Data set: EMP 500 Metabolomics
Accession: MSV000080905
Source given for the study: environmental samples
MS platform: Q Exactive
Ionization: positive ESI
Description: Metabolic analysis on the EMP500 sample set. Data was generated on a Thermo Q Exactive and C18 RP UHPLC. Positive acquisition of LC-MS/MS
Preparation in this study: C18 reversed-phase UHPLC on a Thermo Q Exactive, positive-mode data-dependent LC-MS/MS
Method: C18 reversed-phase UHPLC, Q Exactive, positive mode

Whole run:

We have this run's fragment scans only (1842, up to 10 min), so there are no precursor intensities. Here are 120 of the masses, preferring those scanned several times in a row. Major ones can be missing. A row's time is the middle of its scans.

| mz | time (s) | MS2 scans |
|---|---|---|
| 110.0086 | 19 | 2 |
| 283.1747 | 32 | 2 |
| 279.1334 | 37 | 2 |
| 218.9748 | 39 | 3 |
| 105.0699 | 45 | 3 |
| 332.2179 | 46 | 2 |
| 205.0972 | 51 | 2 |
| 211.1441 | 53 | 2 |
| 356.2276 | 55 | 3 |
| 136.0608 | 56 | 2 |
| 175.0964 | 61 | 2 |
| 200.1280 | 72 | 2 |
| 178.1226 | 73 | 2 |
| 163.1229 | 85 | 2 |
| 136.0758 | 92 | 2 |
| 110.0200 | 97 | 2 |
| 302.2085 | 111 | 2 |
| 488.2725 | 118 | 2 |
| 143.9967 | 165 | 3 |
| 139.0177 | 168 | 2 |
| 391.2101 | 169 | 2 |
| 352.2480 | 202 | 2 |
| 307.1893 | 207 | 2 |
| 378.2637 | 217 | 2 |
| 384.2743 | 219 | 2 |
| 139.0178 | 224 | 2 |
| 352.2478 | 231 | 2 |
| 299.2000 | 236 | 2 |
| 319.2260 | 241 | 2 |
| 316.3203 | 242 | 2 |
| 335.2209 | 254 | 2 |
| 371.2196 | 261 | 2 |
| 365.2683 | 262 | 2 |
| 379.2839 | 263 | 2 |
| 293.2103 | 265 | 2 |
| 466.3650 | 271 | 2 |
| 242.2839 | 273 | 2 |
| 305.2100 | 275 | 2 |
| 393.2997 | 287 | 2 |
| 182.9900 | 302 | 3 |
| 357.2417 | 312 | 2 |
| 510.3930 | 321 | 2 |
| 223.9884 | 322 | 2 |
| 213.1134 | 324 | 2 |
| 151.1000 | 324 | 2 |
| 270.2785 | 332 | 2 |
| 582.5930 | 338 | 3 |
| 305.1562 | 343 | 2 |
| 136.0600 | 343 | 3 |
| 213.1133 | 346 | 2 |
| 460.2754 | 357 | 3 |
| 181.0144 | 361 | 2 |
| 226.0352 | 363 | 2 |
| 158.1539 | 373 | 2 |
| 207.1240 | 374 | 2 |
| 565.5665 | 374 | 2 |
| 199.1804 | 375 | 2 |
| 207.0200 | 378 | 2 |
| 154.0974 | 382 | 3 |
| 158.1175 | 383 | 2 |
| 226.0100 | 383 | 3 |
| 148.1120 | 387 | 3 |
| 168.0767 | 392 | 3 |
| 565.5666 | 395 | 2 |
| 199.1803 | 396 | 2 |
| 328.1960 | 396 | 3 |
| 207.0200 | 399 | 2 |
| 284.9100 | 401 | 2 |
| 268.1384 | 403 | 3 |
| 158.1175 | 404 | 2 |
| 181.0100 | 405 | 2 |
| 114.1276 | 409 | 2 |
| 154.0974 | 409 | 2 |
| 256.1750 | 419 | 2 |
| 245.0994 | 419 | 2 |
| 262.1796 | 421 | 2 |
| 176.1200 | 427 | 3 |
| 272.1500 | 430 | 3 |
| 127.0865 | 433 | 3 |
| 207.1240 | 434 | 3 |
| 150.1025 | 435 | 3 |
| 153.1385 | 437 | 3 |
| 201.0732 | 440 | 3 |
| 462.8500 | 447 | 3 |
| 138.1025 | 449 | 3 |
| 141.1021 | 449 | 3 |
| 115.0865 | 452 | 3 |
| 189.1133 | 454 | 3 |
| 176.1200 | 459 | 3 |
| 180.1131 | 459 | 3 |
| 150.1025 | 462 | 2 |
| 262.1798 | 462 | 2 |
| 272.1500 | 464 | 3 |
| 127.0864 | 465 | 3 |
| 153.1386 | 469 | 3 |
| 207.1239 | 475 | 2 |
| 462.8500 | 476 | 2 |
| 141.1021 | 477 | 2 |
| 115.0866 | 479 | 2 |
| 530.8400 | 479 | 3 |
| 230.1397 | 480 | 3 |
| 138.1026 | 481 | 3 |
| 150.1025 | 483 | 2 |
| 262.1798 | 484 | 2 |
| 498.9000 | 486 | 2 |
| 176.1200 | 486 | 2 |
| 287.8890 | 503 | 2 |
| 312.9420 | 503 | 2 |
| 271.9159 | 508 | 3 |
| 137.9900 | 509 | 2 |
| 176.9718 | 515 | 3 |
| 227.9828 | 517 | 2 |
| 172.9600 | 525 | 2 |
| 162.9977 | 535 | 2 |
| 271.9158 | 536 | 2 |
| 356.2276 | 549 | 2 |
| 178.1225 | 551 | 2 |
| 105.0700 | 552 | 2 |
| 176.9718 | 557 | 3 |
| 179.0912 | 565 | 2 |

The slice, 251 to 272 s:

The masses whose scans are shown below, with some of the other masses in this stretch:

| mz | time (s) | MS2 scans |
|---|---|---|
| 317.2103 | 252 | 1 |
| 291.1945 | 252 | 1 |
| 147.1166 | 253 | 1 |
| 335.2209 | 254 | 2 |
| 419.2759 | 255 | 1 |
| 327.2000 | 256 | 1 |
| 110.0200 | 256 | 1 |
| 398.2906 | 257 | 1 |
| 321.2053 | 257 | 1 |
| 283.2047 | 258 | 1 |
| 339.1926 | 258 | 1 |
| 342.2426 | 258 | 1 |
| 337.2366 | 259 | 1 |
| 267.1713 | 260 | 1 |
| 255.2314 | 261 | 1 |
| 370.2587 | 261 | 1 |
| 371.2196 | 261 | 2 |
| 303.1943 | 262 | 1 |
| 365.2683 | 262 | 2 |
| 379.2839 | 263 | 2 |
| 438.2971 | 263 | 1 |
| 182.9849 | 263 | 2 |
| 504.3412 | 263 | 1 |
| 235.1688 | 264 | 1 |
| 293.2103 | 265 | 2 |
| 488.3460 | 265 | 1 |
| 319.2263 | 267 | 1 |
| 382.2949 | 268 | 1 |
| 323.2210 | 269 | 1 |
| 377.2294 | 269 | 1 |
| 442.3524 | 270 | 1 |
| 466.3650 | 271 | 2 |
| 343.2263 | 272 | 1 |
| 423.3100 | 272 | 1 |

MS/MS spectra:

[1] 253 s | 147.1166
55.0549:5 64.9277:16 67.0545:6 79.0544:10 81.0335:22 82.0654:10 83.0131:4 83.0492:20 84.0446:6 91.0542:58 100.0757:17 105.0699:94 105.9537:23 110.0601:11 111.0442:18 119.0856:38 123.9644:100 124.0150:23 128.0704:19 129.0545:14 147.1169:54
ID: Tentative composition C11H15+. Much of the strong signal is not assigned to this ion.

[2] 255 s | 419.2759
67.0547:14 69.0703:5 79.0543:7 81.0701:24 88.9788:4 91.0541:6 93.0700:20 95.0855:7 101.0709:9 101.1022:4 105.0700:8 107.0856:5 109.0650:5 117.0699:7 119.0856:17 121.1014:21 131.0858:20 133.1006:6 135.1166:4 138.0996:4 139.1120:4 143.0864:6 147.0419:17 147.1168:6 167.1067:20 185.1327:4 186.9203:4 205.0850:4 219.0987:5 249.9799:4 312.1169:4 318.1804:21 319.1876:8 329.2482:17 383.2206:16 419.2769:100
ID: Ion C23H40NaO5+, likely [M+Na]+ of C23H40O5; structure open.
Assigned peaks:
  67.0547: C5H7+
  69.0703: C5H9+
  79.0543: C6H7+
  81.0701: C6H9+
  91.0541: C7H7+
  93.0700: C7H9+
  95.0855: C7H11+
  105.0700: C8H9+
  107.0856: C8H11+
  109.0650: C7H9O+
  117.0699: C9H9+
  119.0856: C9H11+
  121.1014: C9H13+
  131.0858: C10H11+
  133.1006: C10H13+
  135.1166: C10H15+
  139.1120: C9H15O+
  143.0864: C11H11+
  147.0419: C7H8NaO2+
  147.1168: C11H15+
  167.1067: C10H15O2+
  185.1327: C14H17+
  205.0850: C12H13O3+
  219.0987: C11H16NaO3+
  318.1804: C17H27NaO4+•
  319.1876: C17H28NaO4+
  329.2482: C22H33O2+
  419.2769: precursor

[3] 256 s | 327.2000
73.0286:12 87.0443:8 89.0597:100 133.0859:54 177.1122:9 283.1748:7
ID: [M+H]+ of C14H30O8, probably heptaethylene glycol, OCCOCCOCCOCCOCCOCCOCCO. Likely class: Organooxygen compounds.
Assigned peaks:
  73.0286: C3H5O2+
  87.0443: C4H7O2+
  89.0597: C4H9O2+ from *CCOCCO
  133.0859: C6H13O3+ from *CCOCCOCCO
  177.1122: C8H17O4+ from *CCOCCOCCOCCO
  283.1748: C12H27O7+
Chance of each structure for C14H30O8 [M+H]+:
  73% heptaethylene glycol, OCCOCCOCCOCCOCCOCCOCCO
  27% not listed

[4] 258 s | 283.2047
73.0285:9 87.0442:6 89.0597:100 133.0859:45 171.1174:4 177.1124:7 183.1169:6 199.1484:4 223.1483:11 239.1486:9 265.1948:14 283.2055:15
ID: Ion formula C20H27O+; adduct and structure open. This scan alone may not settle the call. Much of the strong signal is not assigned to this ion.

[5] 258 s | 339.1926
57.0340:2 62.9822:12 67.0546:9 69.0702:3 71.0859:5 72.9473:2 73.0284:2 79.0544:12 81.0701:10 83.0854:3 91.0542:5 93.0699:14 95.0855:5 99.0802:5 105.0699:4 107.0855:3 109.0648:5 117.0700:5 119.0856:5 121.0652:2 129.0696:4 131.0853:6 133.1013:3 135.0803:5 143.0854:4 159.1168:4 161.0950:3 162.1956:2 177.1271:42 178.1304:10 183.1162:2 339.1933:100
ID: Tentative composition C20H28NaO3+.
Assigned peaks:
  57.0340: C3H5O+
  67.0546: C5H7+
  69.0702: C5H9+
  71.0859: C5H11+
  73.0284: C3H5O2+
  79.0544: C6H7+
  81.0701: C6H9+
  83.0854: C6H11+
  91.0542: C7H7+
  93.0699: C7H9+
  95.0855: C7H11+
  99.0802: C6H11O+
  105.0699: C8H9+
  107.0855: C8H11+
  109.0648: C7H9O+
  117.0700: C9H9+
  119.0856: C9H11+
  121.0652: C8H9O+
  129.0696: C10H9+
  131.0853: C10H11+
  133.1013: C10H13+
  135.0803: C9H11O+
  143.0854: C11H11+
  159.1168: C12H15+
  177.1271: C12H17O+
  183.1162: C14H15+
  339.1933: precursor

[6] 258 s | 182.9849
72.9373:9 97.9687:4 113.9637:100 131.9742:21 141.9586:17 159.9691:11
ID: Likely inorganic or metal-containing ion.

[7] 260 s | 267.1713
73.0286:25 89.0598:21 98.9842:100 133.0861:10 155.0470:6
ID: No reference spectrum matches. Candidate ion formulas, none certain: C12H28O4P+ 0.72; C14H28KO2+ 0.18. If right, neutral C12H27O4P, [M+H]+. Under C12H28O4P+: fragments: 155.0470 C4H12O4P+, 98.9842 H4O4P+.

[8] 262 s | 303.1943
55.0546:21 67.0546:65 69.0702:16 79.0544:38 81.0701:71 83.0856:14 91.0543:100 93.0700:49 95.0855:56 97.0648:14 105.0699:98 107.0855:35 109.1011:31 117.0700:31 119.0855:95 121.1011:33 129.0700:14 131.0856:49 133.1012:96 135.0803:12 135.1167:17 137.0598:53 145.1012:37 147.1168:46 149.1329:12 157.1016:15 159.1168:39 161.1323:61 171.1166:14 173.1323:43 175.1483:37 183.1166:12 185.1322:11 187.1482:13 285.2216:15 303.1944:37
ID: Ion C17H28NaO3+, likely [M+Na]+ of C17H28O3; structure open.
Assigned peaks:
  55.0546: C4H7+
  67.0546: C5H7+
  69.0702: C5H9+
  79.0544: C6H7+
  81.0701: C6H9+
  83.0856: C6H11+
  91.0543: C7H7+
  93.0700: C7H9+
  95.0855: C7H11+
  97.0648: C6H9O+
  105.0699: C8H9+
  107.0855: C8H11+
  109.1011: C8H13+
  117.0700: C9H9+
  119.0855: C9H11+
  121.1011: C9H13+
  129.0700: C10H9+
  131.0856: C10H11+
  133.1012: C10H13+
  135.0803: C9H11O+
  135.1167: C10H15+
  137.0598: C8H9O2+
  145.1012: C11H13+
  147.1168: C11H15+
  149.1329: C11H17+
  157.1016: C12H13+
  159.1168: C12H15+
  161.1323: C12H17+
  173.1323: C13H17+
  175.1483: C13H19+
  183.1166: C14H15+
  185.1322: C14H17+
  187.1482: C14H19+
  303.1944: precursor

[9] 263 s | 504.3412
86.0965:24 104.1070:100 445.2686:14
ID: Tentatively the lipid LPC O-16:0 (C24H52NO6P, [M+Na]+).
Assigned peaks:
  86.0965: C5H12N+
  104.1070: C5H14NO+
  445.2686: C21H43NaO6P+

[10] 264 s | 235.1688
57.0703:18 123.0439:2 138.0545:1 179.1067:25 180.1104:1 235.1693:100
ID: [M+H]+ of C15H22O2, probably 3,5-Ditert-butyl-4-hydroxybenzaldehyde, CC(C)(C)c1cc(C=O)cc(C(C)(C)C)c1O.
Assigned peaks:
  57.0703: C4H9+ from *C(C)(C)C
  123.0439: C7H7O2+
  179.1067: C11H15O2+ from *c1cc(C=O)cc(C(C)(C)C)c1O
  235.1693: precursor
Chance of each structure for C15H22O2 [M+H]+:
  88% 3,5-Ditert-butyl-4-hydroxybenzaldehyde, CC(C)(C)c1cc(C=O)cc(C(C)(C)C)c1O
  6% 3,5-Di-tert-butylsalicylaldehyde, CC(C)(C)c1cc(C=O)c(O)c(C(C)(C)C)c1
  6% not listed

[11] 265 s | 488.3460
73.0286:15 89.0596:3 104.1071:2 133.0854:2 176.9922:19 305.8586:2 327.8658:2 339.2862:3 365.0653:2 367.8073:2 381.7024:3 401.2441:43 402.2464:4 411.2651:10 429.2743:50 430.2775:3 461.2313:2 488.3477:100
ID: Tentative composition C24H52NNaO5P+.
Assigned peaks:
  73.0286: C3H5O2+
  104.1071: C5H14NO+
  176.9922: C3H7NaO5P+
  401.2441: C19H39NaO5P+
  429.2743: C21H43NaO5P+
  488.3477: precursor
Chance of each structure for C24H52NO5P [M+Na]+:
  6% CCCCCCCCCCCCCCCCOCC(O)COP(=O)([O-])CC[N+](C)(C)C (in silico)
  4% CCCCCCCCCCCCCCCCOCCCOP(=O)([O-])OCC[N+](C)(C)C
  90% not listed

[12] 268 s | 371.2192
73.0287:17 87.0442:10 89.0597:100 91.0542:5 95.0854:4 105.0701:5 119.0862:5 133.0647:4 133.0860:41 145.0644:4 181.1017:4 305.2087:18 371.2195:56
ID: Tentative composition C21H32NaO4+. This scan alone may not settle the call.
Assigned peaks:
  73.0287: C3H5O2+
  87.0442: C4H7O2+
  91.0542: C7H7+
  95.0854: C7H11+
  105.0701: C8H9+
  119.0862: C9H11+
  133.0647: C9H9O+
  145.0644: C10H9O+
  181.1017: C14H13+
  305.2087: C17H30NaO3+
  371.2195: precursor
Chance of each structure for C21H32O4 [M+Na]+:
  8% [10]-Gingerdione, CCCCCCCCCC(=O)CC(=O)CCc1ccc(O)c(OC)c1
  3% 6-hydroxy-1-(4-hydroxy-3-methoxyphenyl)tetradec-4-en-3-one, CCCCCCCCC(O)C=CC(=O)CCc1ccc(O)c(OC)c1
  89% not listed

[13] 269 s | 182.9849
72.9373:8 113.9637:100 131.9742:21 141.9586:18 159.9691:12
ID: Likely inorganic or metal-containing ion.

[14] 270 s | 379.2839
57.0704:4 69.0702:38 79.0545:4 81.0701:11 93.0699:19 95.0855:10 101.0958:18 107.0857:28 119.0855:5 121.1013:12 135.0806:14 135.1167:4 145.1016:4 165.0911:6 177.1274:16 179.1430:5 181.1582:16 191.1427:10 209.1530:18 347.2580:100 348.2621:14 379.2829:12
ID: Ion C23H39O4+, likely [M+H]+ of C23H38O4; structure open.
Assigned peaks:
  57.0704: C4H9+
  69.0702: C5H9+
  79.0545: C6H7+
  81.0701: C6H9+
  93.0699: C7H9+
  95.0855: C7H11+
  101.0958: C6H13O+
  107.0857: C8H11+
  119.0855: C9H11+
  121.1013: C9H13+
  135.0806: C9H11O+
  135.1167: C10H15+
  145.1016: C11H13+
  165.0911: C10H13O2+
  177.1274: C12H17O+
  179.1430: C12H19O+
  181.1582: C12H21O+
  191.1427: C13H19O+
  209.1530: C13H21O2+
  347.2580: C22H35O3+
  379.2829: precursor

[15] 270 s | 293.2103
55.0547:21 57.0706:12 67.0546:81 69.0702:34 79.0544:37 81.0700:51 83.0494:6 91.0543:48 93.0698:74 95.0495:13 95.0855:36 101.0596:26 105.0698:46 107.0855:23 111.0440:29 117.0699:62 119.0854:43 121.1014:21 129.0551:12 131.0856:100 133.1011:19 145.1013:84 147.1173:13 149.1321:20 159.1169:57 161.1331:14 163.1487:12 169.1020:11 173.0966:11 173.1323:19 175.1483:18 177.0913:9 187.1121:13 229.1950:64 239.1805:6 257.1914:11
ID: Tentatively the lipid FA 18:4;O (C18H28O3, [M+H]+).
Assigned peaks:
  55.0547: C4H7+
  57.0706: C4H9+
  67.0546: C5H7+
  69.0702: C5H9+
  79.0544: C6H7+
  81.0700: C6H9+
  83.0494: C5H7O+
  91.0543: C7H7+
  93.0698: C7H9+
  95.0495: C6H7O+
  95.0855: C7H11+
  101.0596: C5H9O2+
  105.0698: C8H9+
  107.0855: C8H11+
  111.0440: C6H7O2+
  117.0699: C9H9+
  119.0854: C9H11+
  121.1014: C9H13+
  129.0551: C6H9O3+
  131.0856: C10H11+
  133.1011: C10H13+
  145.1013: C11H13+
  147.1173: C11H15+
  149.1321: C11H17+
  159.1169: C12H15+
  161.1331: C12H17+
  163.1487: C12H19+
  173.1323: C13H17+
  175.1483: C13H19+
  177.0913: C11H13O2+
  229.1950: C17H25+
  239.1805: C18H23+
  257.1914: C18H25O+

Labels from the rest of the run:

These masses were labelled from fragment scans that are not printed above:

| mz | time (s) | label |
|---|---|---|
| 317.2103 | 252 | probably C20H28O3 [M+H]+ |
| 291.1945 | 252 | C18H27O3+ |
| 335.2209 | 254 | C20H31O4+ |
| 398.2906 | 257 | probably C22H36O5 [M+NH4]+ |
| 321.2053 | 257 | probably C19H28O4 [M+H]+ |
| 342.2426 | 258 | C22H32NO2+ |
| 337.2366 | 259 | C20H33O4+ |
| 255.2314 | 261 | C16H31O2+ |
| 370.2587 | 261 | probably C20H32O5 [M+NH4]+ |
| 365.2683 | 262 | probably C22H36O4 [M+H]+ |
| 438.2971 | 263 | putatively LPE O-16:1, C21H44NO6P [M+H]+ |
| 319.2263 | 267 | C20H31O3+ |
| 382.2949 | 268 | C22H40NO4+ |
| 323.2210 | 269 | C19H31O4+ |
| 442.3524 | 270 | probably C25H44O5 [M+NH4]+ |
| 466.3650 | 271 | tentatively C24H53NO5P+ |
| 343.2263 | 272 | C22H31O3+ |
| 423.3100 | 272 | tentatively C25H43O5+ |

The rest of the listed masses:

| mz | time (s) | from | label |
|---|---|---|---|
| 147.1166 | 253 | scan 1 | tentatively C11H15+ (the spectrum may be mixed) |
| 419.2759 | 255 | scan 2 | probably C23H40O5 [M+Na]+ |
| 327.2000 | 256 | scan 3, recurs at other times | likely heptaethylene glycol, C14H30O8 [M+H]+, usually a lab contaminant (perhaps background, or a peak's tail) |
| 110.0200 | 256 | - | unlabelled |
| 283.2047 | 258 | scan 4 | probably C20H27O+ (the spectrum may be mixed) |
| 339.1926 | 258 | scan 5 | tentatively C20H28NaO3+ |
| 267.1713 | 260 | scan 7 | unlabelled |
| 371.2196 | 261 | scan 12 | tentatively C21H32NaO4+ |
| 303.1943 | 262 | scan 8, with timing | probably C17H28O3 [M+Na]+, though it may just be [M+H-H2O]+ of the molecule that gives 321.2053 (C19H28O4) |
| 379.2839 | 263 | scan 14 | probably C23H38O4 [M+H]+ |
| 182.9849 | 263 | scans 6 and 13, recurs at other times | probably an inorganic or metal-containing ion (perhaps background, or a peak's tail) |
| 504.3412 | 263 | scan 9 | tentatively LPC O-16:0, C24H52NO6P [M+Na]+ |
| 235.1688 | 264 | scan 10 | likely 3,5-Ditert-butyl-4-hydroxybenzaldehyde, C15H22O2 [M+H]+, usually a lab contaminant |
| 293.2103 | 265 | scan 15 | tentatively FA 18:4;O, C18H28O3 [M+H]+ |
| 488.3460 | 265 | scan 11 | tentatively C24H52NNaO5P+ |
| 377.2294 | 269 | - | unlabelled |